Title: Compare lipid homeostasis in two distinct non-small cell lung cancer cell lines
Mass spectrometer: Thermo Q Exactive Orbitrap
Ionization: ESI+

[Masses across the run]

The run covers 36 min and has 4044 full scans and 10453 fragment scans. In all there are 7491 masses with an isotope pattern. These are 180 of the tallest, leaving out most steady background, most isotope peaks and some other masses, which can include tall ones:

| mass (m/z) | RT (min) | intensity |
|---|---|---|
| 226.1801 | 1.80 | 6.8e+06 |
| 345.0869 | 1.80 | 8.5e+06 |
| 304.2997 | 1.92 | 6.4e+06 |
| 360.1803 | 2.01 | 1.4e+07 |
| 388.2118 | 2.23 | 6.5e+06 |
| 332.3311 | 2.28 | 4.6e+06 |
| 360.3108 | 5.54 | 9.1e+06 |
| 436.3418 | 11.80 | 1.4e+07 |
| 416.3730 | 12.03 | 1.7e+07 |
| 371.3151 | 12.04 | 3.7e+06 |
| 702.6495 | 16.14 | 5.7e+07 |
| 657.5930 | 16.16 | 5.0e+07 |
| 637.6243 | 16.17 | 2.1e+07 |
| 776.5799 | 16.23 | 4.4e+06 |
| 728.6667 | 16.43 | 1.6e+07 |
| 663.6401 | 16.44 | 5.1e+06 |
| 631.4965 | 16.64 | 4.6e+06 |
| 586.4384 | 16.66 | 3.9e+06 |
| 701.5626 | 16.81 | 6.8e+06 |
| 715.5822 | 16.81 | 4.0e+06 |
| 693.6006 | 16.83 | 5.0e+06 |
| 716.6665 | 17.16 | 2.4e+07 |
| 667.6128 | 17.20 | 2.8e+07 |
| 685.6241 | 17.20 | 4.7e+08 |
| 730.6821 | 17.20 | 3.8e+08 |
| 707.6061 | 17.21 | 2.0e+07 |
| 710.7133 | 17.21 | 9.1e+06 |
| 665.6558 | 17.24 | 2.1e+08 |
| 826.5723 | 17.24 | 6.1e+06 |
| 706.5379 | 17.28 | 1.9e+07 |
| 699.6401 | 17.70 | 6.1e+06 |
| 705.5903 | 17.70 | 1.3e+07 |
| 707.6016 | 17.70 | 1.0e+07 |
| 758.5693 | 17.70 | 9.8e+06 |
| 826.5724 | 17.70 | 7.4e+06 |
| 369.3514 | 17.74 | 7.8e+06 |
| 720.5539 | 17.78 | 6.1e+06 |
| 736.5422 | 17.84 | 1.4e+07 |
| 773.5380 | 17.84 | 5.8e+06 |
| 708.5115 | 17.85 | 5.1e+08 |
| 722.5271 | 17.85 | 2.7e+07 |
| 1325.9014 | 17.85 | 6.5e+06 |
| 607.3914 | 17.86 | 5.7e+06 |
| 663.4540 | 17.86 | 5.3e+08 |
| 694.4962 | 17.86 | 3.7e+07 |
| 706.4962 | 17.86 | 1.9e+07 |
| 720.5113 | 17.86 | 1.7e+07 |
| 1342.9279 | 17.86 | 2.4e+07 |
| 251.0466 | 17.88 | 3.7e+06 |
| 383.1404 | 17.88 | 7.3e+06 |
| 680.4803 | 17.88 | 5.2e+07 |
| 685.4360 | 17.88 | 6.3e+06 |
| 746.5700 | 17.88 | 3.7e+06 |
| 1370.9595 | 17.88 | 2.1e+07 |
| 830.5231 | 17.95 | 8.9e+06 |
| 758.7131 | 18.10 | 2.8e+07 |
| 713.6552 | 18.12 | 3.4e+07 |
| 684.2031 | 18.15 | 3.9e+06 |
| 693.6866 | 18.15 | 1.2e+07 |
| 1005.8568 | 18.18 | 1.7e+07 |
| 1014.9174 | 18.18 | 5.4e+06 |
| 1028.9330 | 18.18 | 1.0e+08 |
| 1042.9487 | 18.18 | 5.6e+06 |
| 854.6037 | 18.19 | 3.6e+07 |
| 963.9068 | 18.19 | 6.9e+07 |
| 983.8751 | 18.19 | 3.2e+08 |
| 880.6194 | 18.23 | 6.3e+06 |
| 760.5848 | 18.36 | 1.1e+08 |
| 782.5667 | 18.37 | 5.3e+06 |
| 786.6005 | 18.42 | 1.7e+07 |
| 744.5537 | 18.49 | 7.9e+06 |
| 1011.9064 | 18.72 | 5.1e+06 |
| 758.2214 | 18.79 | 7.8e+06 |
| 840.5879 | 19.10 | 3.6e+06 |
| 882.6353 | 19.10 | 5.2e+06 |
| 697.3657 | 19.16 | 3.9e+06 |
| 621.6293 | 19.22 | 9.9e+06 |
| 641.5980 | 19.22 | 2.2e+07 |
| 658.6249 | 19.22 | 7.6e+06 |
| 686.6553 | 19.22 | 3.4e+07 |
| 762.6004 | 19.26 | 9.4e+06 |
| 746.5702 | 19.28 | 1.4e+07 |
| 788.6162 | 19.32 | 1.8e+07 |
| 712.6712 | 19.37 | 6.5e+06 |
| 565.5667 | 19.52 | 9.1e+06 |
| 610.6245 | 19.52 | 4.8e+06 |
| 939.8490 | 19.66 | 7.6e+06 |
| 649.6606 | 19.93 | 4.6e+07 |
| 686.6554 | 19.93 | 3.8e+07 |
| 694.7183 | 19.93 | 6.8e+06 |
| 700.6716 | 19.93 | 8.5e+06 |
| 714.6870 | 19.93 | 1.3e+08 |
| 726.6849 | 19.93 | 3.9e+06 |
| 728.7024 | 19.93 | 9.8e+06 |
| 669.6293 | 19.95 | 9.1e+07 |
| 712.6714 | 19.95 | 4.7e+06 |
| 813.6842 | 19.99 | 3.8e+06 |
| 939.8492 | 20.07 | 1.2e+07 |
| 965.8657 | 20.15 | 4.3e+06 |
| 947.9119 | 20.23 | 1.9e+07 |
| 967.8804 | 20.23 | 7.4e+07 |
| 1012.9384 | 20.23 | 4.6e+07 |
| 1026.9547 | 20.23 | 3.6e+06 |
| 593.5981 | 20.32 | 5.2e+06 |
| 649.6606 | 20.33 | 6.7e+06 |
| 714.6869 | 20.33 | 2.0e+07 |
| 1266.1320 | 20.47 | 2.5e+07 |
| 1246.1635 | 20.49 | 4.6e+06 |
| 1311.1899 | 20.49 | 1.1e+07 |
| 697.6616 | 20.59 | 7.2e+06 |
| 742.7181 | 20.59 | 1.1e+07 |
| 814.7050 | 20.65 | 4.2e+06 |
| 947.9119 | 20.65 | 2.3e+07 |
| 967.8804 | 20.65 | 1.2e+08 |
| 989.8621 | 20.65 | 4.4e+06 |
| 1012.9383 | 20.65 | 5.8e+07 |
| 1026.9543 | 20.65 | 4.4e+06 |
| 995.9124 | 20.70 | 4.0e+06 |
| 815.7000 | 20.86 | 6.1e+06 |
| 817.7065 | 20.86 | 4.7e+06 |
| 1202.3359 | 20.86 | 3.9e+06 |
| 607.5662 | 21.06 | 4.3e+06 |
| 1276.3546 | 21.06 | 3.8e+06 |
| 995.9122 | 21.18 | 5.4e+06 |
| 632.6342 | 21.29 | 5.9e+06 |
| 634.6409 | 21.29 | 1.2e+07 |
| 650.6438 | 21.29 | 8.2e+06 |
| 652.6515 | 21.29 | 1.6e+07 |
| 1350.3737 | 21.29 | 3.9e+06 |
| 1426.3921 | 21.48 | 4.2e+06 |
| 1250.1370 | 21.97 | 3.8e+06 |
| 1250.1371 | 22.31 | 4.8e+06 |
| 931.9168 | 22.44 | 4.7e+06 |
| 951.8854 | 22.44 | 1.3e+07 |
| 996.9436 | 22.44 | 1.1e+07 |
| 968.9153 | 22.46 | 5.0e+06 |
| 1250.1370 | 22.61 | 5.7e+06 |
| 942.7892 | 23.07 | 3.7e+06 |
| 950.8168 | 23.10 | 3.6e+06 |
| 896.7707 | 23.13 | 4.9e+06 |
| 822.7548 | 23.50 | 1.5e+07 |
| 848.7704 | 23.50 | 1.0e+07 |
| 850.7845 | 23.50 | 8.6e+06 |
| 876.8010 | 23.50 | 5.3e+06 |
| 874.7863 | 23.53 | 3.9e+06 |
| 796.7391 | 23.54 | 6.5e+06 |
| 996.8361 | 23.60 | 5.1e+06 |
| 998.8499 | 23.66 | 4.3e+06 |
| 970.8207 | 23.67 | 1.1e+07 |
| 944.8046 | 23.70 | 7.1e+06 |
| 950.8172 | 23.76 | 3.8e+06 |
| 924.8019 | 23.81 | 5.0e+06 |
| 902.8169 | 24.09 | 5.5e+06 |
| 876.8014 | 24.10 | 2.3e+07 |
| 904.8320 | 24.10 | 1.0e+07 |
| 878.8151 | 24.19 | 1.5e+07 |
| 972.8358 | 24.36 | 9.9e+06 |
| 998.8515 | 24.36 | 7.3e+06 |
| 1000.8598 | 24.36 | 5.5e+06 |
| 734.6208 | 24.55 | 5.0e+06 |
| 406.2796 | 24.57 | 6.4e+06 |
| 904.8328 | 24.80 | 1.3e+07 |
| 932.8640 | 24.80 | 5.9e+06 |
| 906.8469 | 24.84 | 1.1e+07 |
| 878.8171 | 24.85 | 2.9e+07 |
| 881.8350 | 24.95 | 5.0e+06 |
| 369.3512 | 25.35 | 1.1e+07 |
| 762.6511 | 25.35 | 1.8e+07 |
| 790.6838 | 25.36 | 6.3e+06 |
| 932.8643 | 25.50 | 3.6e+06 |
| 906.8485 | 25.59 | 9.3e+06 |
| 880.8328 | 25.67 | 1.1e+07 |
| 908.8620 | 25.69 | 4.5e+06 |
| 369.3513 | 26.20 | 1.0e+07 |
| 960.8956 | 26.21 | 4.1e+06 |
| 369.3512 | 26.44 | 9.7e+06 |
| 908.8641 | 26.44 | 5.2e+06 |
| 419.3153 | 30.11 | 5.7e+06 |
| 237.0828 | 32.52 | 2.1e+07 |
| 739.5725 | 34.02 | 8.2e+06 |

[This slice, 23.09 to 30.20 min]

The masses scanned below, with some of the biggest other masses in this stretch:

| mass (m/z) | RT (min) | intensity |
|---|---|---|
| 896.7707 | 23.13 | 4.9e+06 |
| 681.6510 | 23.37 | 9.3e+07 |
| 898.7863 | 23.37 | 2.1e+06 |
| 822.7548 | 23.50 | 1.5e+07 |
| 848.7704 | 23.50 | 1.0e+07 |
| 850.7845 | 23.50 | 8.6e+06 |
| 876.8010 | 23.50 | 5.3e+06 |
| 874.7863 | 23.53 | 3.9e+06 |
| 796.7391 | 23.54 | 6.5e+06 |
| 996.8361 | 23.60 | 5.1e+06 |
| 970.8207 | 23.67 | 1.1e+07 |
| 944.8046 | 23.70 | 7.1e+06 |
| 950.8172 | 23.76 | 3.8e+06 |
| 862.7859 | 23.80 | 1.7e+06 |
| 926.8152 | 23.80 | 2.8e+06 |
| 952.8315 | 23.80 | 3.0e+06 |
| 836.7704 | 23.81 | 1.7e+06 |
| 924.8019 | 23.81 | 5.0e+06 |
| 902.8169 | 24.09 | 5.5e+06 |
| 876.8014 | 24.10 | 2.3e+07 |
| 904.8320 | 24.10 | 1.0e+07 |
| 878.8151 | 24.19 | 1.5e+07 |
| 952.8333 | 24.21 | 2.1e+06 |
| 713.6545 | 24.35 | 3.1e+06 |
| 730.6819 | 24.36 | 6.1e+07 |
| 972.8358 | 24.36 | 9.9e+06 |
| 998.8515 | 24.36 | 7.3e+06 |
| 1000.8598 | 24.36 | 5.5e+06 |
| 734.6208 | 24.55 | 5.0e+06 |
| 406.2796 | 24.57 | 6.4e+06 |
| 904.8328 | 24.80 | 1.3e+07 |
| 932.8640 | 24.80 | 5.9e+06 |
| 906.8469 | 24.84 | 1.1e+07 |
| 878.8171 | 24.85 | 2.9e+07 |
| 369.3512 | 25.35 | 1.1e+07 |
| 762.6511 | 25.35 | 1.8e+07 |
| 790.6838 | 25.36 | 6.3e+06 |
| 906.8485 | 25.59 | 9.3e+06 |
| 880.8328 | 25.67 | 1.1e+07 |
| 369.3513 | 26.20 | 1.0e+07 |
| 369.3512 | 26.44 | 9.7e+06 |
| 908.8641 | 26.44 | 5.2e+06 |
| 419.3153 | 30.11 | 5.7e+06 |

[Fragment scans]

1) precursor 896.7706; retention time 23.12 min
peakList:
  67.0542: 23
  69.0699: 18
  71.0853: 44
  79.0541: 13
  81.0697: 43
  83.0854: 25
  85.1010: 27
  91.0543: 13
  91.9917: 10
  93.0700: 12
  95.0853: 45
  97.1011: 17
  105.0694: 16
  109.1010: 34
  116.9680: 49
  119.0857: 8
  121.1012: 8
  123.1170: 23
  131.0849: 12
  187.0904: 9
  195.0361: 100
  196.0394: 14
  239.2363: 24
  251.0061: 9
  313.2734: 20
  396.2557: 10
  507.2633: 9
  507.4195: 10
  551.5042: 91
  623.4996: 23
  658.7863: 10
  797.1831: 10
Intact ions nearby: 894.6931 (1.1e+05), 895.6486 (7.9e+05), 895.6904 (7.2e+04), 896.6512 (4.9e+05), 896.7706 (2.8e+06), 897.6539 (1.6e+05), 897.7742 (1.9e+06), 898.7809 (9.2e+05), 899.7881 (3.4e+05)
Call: [M+NH4]+ of TG 54:6, C57H98O6 (rule-based lipid annotation).
Peak formulas, by exact mass:
  m/z 551.5042 C35H67O4+
  m/z 507.4195 C35H55O2+
  m/z 313.2734 C19H37O3+
  m/z 239.2363 C16H31O+
  m/z 131.0849 C10H11+
  m/z 123.1170 C9H15+
  m/z 121.1012 C9H13+
  m/z 119.0857 C9H11+
  m/z 109.1010 C8H13+
  m/z 105.0694 C8H9+
  m/z 97.1011 C7H13+
  m/z 95.0853 C7H11+
  m/z 93.0700 C7H9+
  m/z 91.0543 C7H7+
  m/z 85.1010 C6H13+
  m/z 83.0854 C6H11+
  m/z 81.0697 C6H9+
  m/z 79.0541 C6H7+
  m/z 71.0853 C5H11+
  m/z 69.0699 C5H9+
  m/z 67.0542 C5H7+

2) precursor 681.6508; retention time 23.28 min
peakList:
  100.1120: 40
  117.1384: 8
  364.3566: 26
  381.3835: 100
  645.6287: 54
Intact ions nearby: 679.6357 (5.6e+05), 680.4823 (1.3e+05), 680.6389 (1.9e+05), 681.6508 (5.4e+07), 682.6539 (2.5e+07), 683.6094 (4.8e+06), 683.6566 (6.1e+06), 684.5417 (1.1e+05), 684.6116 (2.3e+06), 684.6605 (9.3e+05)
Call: Tentatively CCCCCCC(O)CCCCCCCCCCC(=O)NCCCCCCNC(=O)CCCCCCCCCCC(O)CCCCCC or a related isomer (C42H84N2O4, [M+H]+). Likely class: Fatty Acyls.
Peak formulas, by exact mass:
  m/z 645.6287 C42H81N2O2+ loss of 2 H2O
  m/z 381.3835 C24H49N2O+
  m/z 364.3566 C24H46NO+
  m/z 117.1384 C6H17N2+
  m/z 100.1120 C6H14N+

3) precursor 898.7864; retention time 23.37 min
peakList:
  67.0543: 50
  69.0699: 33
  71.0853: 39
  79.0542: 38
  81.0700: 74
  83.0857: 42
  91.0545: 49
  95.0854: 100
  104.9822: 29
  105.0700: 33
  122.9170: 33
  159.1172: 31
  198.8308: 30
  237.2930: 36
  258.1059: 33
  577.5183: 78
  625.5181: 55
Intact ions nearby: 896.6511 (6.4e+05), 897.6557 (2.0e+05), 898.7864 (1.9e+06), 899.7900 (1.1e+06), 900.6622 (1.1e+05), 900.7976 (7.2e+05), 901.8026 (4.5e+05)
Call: Tentative composition C57H104NO6+.
Peak formulas, by exact mass:
  m/z 625.5181 C41H69O4+
  m/z 577.5183 C37H69O4+
  m/z 159.1172 C12H15+
  m/z 105.0700 C8H9+
  m/z 104.9822 C2HO5+
  m/z 95.0854 C7H11+
  m/z 91.0545 C7H7+
  m/z 83.0857 C6H11+
  m/z 81.0700 C6H9+
  m/z 79.0542 C6H7+
  m/z 71.0853 C5H11+
  m/z 69.0699 C5H9+
  m/z 67.0543 C5H7+

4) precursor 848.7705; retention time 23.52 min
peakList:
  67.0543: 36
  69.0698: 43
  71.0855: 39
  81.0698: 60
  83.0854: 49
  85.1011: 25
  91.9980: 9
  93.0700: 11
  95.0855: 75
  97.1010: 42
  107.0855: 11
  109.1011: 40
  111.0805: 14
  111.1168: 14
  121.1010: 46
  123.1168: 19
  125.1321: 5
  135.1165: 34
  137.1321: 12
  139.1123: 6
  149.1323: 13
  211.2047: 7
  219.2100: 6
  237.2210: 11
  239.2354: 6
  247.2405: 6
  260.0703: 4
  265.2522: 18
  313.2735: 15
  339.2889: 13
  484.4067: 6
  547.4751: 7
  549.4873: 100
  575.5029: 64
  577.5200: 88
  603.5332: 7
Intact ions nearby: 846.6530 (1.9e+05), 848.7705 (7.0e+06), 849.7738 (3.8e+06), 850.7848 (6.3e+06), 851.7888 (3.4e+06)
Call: triacylglycerol; TG 50:2; C53H98O6; [M+NH4]+.
Peak formulas, by exact mass:
  m/z 603.5332 C39H71O4+
  m/z 577.5200 C37H69O4+
  m/z 575.5029 C37H67O4+
  m/z 549.4873 C35H65O4+
  m/z 339.2889 C21H39O3+
  m/z 313.2735 C19H37O3+
  m/z 265.2522 C18H33O+
  m/z 237.2210 C16H29O+
  m/z 219.2100 C16H27+
  m/z 211.2047 C14H27O+
  m/z 149.1323 C11H17+
  m/z 139.1123 C9H15O+
  m/z 137.1321 C10H17+
  m/z 135.1165 C10H15+
  m/z 125.1321 C9H17+
  m/z 123.1168 C9H15+
  m/z 121.1010 C9H13+
  m/z 111.1168 C8H15+
  m/z 111.0805 C7H11O+
  m/z 109.1011 C8H13+
  m/z 107.0855 C8H11+
  m/z 97.1010 C7H13+
  m/z 95.0855 C7H11+
  m/z 93.0700 C7H9+
  m/z 91.9980 CH2NO4+
  m/z 85.1011 C6H13+
  m/z 83.0854 C6H11+
  m/z 81.0698 C6H9+
  m/z 71.0855 C5H11+
  m/z 69.0698 C5H9+
  m/z 67.0543 C5H7+

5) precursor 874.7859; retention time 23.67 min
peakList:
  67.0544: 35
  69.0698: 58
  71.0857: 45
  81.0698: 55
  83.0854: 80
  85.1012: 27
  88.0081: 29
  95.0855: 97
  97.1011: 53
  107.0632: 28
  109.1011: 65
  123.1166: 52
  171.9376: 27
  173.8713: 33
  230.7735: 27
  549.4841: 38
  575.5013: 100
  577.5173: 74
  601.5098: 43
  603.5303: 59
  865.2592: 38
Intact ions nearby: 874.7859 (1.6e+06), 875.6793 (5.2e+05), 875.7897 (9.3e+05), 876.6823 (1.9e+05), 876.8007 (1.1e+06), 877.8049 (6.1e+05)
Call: Level 3: TG 52:3 | C55H100O6 | [M+NH4]+.
Peak formulas, by exact mass:
  m/z 577.5173 C37H69O4+
  m/z 575.5013 C37H67O4+
  m/z 123.1166 C9H15+
  m/z 109.1011 C8H13+
  m/z 97.1011 C7H13+
  m/z 95.0855 C7H11+
  m/z 85.1012 C6H13+
  m/z 83.0854 C6H11+
  m/z 81.0698 C6H9+
  m/z 71.0857 C5H11+
  m/z 69.0698 C5H9+
  m/z 67.0544 C5H7+

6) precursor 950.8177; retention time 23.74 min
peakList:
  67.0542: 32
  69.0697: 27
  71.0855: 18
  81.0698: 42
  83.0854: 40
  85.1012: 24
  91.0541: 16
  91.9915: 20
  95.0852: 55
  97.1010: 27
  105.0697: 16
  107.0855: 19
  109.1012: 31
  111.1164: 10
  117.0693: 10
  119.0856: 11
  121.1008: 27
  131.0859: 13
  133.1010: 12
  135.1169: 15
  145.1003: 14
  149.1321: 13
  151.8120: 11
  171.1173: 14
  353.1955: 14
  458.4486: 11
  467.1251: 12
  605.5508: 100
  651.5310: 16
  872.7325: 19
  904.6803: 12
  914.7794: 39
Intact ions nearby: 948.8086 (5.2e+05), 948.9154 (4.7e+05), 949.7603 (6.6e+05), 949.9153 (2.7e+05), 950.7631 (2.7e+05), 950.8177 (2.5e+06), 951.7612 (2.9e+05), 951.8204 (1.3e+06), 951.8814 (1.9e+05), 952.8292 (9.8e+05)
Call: C61H108NO6+; most likely C61H104O6 as [M+NH4]+. No structure assigned. Likely class: Glycerolipids.
Peak formulas, by exact mass:
  m/z 605.5508 C39H73O4+
  m/z 458.4486 C32H58O+•
  m/z 353.1955 C19H29O6+
  m/z 171.1173 C13H15+
  m/z 149.1321 C11H17+
  m/z 145.1003 C11H13+
  m/z 135.1169 C10H15+
  m/z 133.1010 C10H13+
  m/z 131.0859 C10H11+
  m/z 121.1008 C9H13+
  m/z 119.0856 C9H11+
  m/z 117.0693 C9H9+
  m/z 111.1164 C8H15+
  m/z 109.1012 C8H13+
  m/z 107.0855 C8H11+
  m/z 105.0697 C8H9+
  m/z 97.1010 C7H13+
  m/z 95.0852 C7H11+
  m/z 91.0541 C7H7+
  m/z 85.1012 C6H13+
  m/z 83.0854 C6H11+
  m/z 81.0698 C6H9+
  m/z 71.0855 C5H11+
  m/z 69.0697 C5H9+
  m/z 67.0542 C5H7+

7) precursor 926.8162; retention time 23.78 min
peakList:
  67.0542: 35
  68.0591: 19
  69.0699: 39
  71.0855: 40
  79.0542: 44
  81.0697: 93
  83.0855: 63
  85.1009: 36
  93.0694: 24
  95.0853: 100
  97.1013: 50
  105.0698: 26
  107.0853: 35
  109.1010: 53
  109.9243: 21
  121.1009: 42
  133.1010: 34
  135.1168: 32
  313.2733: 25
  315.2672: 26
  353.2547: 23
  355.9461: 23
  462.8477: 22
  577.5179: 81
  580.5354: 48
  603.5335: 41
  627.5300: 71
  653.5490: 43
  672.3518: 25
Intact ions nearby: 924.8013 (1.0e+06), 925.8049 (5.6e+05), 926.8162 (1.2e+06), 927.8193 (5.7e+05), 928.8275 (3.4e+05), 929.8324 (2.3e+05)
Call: The ion is C59H108NO6+. Likely class: Glycerolipids.
Peak formulas, by exact mass:
  m/z 653.5490 C43H73O4+
  m/z 603.5335 C39H71O4+
  m/z 577.5179 C37H69O4+
  m/z 353.2547 C20H35NO4+•
  m/z 315.2672 C22H35O+
  m/z 313.2733 C19H37O3+
  m/z 135.1168 C10H15+
  m/z 133.1010 C10H13+
  m/z 121.1009 C9H13+
  m/z 109.1010 C8H13+
  m/z 107.0853 C8H11+
  m/z 105.0698 C8H9+
  m/z 97.1013 C7H13+
  m/z 95.0853 C7H11+
  m/z 93.0694 C7H9+
  m/z 85.1009 C6H13+
  m/z 83.0855 C6H11+
  m/z 81.0697 C6H9+
  m/z 79.0542 C6H7+
  m/z 71.0855 C5H11+
  m/z 69.0699 C5H9+
  m/z 67.0542 C5H7+

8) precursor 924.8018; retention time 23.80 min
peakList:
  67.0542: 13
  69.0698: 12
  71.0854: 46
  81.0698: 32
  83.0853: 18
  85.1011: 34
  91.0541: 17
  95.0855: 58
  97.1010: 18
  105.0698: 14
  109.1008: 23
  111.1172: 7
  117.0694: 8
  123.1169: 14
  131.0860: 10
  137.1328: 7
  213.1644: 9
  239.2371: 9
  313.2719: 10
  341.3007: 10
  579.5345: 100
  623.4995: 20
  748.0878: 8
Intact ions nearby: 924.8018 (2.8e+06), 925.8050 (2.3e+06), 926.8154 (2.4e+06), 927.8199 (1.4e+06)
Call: C59H106NO6+; most likely C59H102O6 as [M+NH4]+. No structure assigned. Likely class: Glycerolipids.
Peak formulas, by exact mass:
  m/z 579.5345 C37H71O4+
  m/z 239.2371 C16H31O+
  m/z 213.1644 C16H21+
  m/z 137.1328 C10H17+
  m/z 131.0860 C10H11+
  m/z 123.1169 C9H15+
  m/z 117.0694 C9H9+
  m/z 111.1172 C8H15+
  m/z 109.1008 C8H13+
  m/z 105.0698 C8H9+
  m/z 97.1010 C7H13+
  m/z 95.0855 C7H11+
  m/z 91.0541 C7H7+
  m/z 85.1011 C6H13+
  m/z 83.0853 C6H11+
  m/z 81.0698 C6H9+
  m/z 71.0854 C5H11+
  m/z 69.0698 C5H9+
  m/z 67.0542 C5H7+

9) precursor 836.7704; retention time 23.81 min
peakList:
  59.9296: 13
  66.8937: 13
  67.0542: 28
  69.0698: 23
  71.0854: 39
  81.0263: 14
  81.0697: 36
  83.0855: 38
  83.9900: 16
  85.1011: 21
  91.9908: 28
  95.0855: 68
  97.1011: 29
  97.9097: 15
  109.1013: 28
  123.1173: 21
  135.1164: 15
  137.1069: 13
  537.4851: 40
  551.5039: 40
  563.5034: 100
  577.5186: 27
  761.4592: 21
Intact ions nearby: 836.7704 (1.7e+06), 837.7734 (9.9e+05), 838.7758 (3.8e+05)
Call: Level 3: TG 49:1 | C52H98O6 | [M+NH4]+.
Peak formulas, by exact mass:
  m/z 577.5186 C37H69O4+
  m/z 563.5034 C36H67O4+
  m/z 551.5039 C35H67O4+
  m/z 537.4851 C34H65O4+
  m/z 135.1164 C10H15+
  m/z 123.1173 C9H15+
  m/z 109.1013 C8H13+
  m/z 97.1011 C7H13+
  m/z 95.0855 C7H11+
  m/z 85.1011 C6H13+
  m/z 83.0855 C6H11+
  m/z 81.0697 C6H9+
  m/z 71.0854 C5H11+
  m/z 69.0698 C5H9+
  m/z 67.0542 C5H7+

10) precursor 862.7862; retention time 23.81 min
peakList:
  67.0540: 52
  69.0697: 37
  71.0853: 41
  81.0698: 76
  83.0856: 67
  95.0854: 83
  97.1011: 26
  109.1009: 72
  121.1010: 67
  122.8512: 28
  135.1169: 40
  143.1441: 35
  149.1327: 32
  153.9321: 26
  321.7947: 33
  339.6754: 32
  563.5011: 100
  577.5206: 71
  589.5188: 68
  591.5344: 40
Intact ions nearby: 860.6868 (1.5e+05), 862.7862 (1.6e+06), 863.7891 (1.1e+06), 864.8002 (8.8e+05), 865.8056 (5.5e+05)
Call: Lipid: TG 51:2 (C54H100O6, [M+NH4]+).
Peak formulas, by exact mass:
  m/z 591.5344 C38H71O4+
  m/z 589.5188 C38H69O4+
  m/z 577.5206 C37H69O4+
  m/z 563.5011 C36H67O4+
  m/z 149.1327 C11H17+
  m/z 135.1169 C10H15+
  m/z 121.1010 C9H13+
  m/z 109.1009 C8H13+
  m/z 97.1011 C7H13+
  m/z 95.0854 C7H11+
  m/z 83.0856 C6H11+
  m/z 81.0698 C6H9+
  m/z 71.0853 C5H11+
  m/z 69.0697 C5H9+
  m/z 67.0540 C5H7+

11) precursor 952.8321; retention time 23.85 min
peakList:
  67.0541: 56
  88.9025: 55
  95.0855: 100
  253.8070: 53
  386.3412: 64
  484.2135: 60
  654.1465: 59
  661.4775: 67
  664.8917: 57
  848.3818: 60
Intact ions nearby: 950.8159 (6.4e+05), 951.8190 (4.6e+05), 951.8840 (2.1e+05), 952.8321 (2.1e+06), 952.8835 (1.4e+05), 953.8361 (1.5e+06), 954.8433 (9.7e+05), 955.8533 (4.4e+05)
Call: Tentative composition C61H110NO6+. Much of the strong signal is not assigned to this ion.

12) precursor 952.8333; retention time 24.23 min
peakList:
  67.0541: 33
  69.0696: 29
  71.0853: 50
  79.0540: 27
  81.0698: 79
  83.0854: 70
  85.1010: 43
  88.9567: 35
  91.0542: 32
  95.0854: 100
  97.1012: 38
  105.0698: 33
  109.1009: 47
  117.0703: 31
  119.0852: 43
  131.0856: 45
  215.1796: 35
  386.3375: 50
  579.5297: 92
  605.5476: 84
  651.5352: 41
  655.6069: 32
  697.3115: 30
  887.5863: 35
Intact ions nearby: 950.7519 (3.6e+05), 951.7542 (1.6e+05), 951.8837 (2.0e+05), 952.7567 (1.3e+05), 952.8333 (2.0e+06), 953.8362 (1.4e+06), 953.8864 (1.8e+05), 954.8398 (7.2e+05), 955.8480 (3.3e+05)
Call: C61H110NO6+; most likely C61H106O6 as [M+NH4]+. No structure assigned. Likely class: Glycerolipids.
Peak formulas, by exact mass:
  m/z 651.5352 C43H71O4+
  m/z 605.5476 C39H73O4+
  m/z 215.1796 C16H23+
  m/z 131.0856 C10H11+
  m/z 119.0852 C9H11+
  m/z 117.0703 C9H9+
  m/z 109.1009 C8H13+
  m/z 105.0698 C8H9+
  m/z 97.1012 C7H13+
  m/z 95.0854 C7H11+
  m/z 91.0542 C7H7+
  m/z 85.1010 C6H13+
  m/z 83.0854 C6H11+
  m/z 81.0698 C6H9+
  m/z 79.0540 C6H7+
  m/z 71.0853 C5H11+
  m/z 69.0696 C5H9+
  m/z 67.0541 C5H7+

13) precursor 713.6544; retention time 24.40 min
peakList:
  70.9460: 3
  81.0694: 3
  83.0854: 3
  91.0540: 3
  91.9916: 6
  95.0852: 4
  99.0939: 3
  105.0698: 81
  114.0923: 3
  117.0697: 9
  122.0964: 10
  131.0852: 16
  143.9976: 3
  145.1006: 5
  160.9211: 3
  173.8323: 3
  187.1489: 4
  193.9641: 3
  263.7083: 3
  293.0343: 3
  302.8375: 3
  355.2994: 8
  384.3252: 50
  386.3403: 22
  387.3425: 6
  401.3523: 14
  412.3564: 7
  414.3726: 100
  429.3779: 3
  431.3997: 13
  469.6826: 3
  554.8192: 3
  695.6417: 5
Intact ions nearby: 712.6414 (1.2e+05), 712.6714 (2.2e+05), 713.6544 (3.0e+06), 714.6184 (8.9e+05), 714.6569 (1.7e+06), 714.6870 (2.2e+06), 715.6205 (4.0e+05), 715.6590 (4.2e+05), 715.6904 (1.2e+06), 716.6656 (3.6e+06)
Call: Formula C46H84N2O3 ([M+H]+), rings plus double bonds: 6. No structure assigned.
Peak formulas, by exact mass:
  m/z 695.6417 C46H83N2O2+ loss of H2O
  m/z 431.3997 C28H51N2O+
  m/z 414.3726 C28H48NO+
  m/z 412.3564 C28H46NO+
  m/z 401.3523 C26H45N2O+
  m/z 386.3403 C26H44NO+
  m/z 384.3252 C26H42NO+
  m/z 355.2994 C25H39O+
  m/z 145.1006 C11H13+
  m/z 131.0852 C10H11+
  m/z 122.0964 C8H12N+
  m/z 117.0697 C9H9+
  m/z 105.0698 C8H9+
  m/z 95.0852 C7H11+

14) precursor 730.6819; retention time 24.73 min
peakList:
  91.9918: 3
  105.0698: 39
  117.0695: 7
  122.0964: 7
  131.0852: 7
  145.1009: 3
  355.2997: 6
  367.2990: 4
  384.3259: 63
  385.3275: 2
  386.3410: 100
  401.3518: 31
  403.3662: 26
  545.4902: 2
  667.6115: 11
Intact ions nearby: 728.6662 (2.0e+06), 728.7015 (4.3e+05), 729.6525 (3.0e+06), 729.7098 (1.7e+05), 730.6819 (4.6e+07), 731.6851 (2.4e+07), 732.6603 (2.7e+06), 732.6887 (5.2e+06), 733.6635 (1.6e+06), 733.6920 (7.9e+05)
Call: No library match. Tentative formulas, best first: C46H88N3O3+ 0.18. Low-mass fragments fit 131.0852 C10H11+, 122.0964 C8H12N+, 117.0695 C9H9+, 105.0698 C8H9+.

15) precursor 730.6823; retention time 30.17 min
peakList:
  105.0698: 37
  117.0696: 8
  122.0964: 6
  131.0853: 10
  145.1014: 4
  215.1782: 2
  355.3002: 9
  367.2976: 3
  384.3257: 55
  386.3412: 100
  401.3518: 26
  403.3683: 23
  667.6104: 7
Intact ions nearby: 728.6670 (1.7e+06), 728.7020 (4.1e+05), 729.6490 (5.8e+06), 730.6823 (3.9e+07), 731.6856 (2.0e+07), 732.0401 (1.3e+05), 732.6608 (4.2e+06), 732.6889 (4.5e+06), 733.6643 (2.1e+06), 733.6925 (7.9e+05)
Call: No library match. Tentative formulas, best first: C44H93NO4P+ 0.19; C46H88N3O3+ 0.10. Low-mass fragments fit 131.0853 C10H11+, 122.0964 C8H12N+, 117.0696 C9H9+, 105.0698 C8H9+.

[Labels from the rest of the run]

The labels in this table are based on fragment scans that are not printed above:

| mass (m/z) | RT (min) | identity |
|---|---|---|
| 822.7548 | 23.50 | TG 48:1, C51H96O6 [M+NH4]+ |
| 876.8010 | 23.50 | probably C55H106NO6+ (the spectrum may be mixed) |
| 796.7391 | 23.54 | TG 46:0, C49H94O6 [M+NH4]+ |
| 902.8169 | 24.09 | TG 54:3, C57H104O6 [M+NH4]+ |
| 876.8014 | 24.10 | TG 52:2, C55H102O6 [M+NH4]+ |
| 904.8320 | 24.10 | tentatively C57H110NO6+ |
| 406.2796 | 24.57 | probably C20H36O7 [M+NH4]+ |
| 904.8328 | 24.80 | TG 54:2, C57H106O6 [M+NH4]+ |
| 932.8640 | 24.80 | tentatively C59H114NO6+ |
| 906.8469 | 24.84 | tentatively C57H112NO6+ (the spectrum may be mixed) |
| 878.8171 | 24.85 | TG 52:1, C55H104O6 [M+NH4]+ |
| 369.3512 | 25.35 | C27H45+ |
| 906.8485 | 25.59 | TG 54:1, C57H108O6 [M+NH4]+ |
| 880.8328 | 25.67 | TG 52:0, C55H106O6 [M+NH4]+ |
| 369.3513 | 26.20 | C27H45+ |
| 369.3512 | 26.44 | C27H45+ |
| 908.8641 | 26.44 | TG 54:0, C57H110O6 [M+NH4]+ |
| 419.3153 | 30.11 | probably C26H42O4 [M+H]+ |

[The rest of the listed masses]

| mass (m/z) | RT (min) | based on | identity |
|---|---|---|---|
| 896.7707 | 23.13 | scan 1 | TG 54:6, C57H98O6 [M+NH4]+ |
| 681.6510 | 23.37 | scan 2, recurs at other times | tentatively CCCCCCC(O)CCCCCCCCCCC(=O)NCCCCCCNC(=O)CCCCCCCCCCC(O)CCCCCC or an isomer, C42H84N2O4 [M+H]+, usually a lab contaminant (perhaps background, or a peak's tail) |
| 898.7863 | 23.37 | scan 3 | tentatively C57H104NO6+ |
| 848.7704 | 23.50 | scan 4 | TG 50:2, C53H98O6 [M+NH4]+ |
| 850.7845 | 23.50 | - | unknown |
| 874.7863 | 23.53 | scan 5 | TG 52:3, C55H100O6 [M+NH4]+ |
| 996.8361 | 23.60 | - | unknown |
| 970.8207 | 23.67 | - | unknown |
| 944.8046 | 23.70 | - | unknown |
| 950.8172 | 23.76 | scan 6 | probably C61H104O6 [M+NH4]+ |
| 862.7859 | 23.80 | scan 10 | TG 51:2, C54H100O6 [M+NH4]+ |
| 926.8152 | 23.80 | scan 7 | C59H108NO6+ |
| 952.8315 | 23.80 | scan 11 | tentatively C61H110NO6+ (the spectrum may be mixed) |
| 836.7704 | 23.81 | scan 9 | TG 49:1, C52H98O6 [M+NH4]+ |
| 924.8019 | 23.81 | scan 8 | probably C59H102O6 [M+NH4]+ |
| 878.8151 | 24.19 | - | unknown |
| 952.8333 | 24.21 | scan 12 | probably C61H106O6 [M+NH4]+ |
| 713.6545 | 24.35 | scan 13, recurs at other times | probably C46H84N2O3 [M+H]+ (perhaps background, or a peak's tail) |
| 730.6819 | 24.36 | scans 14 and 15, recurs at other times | unknown (perhaps background, or a peak's tail) |
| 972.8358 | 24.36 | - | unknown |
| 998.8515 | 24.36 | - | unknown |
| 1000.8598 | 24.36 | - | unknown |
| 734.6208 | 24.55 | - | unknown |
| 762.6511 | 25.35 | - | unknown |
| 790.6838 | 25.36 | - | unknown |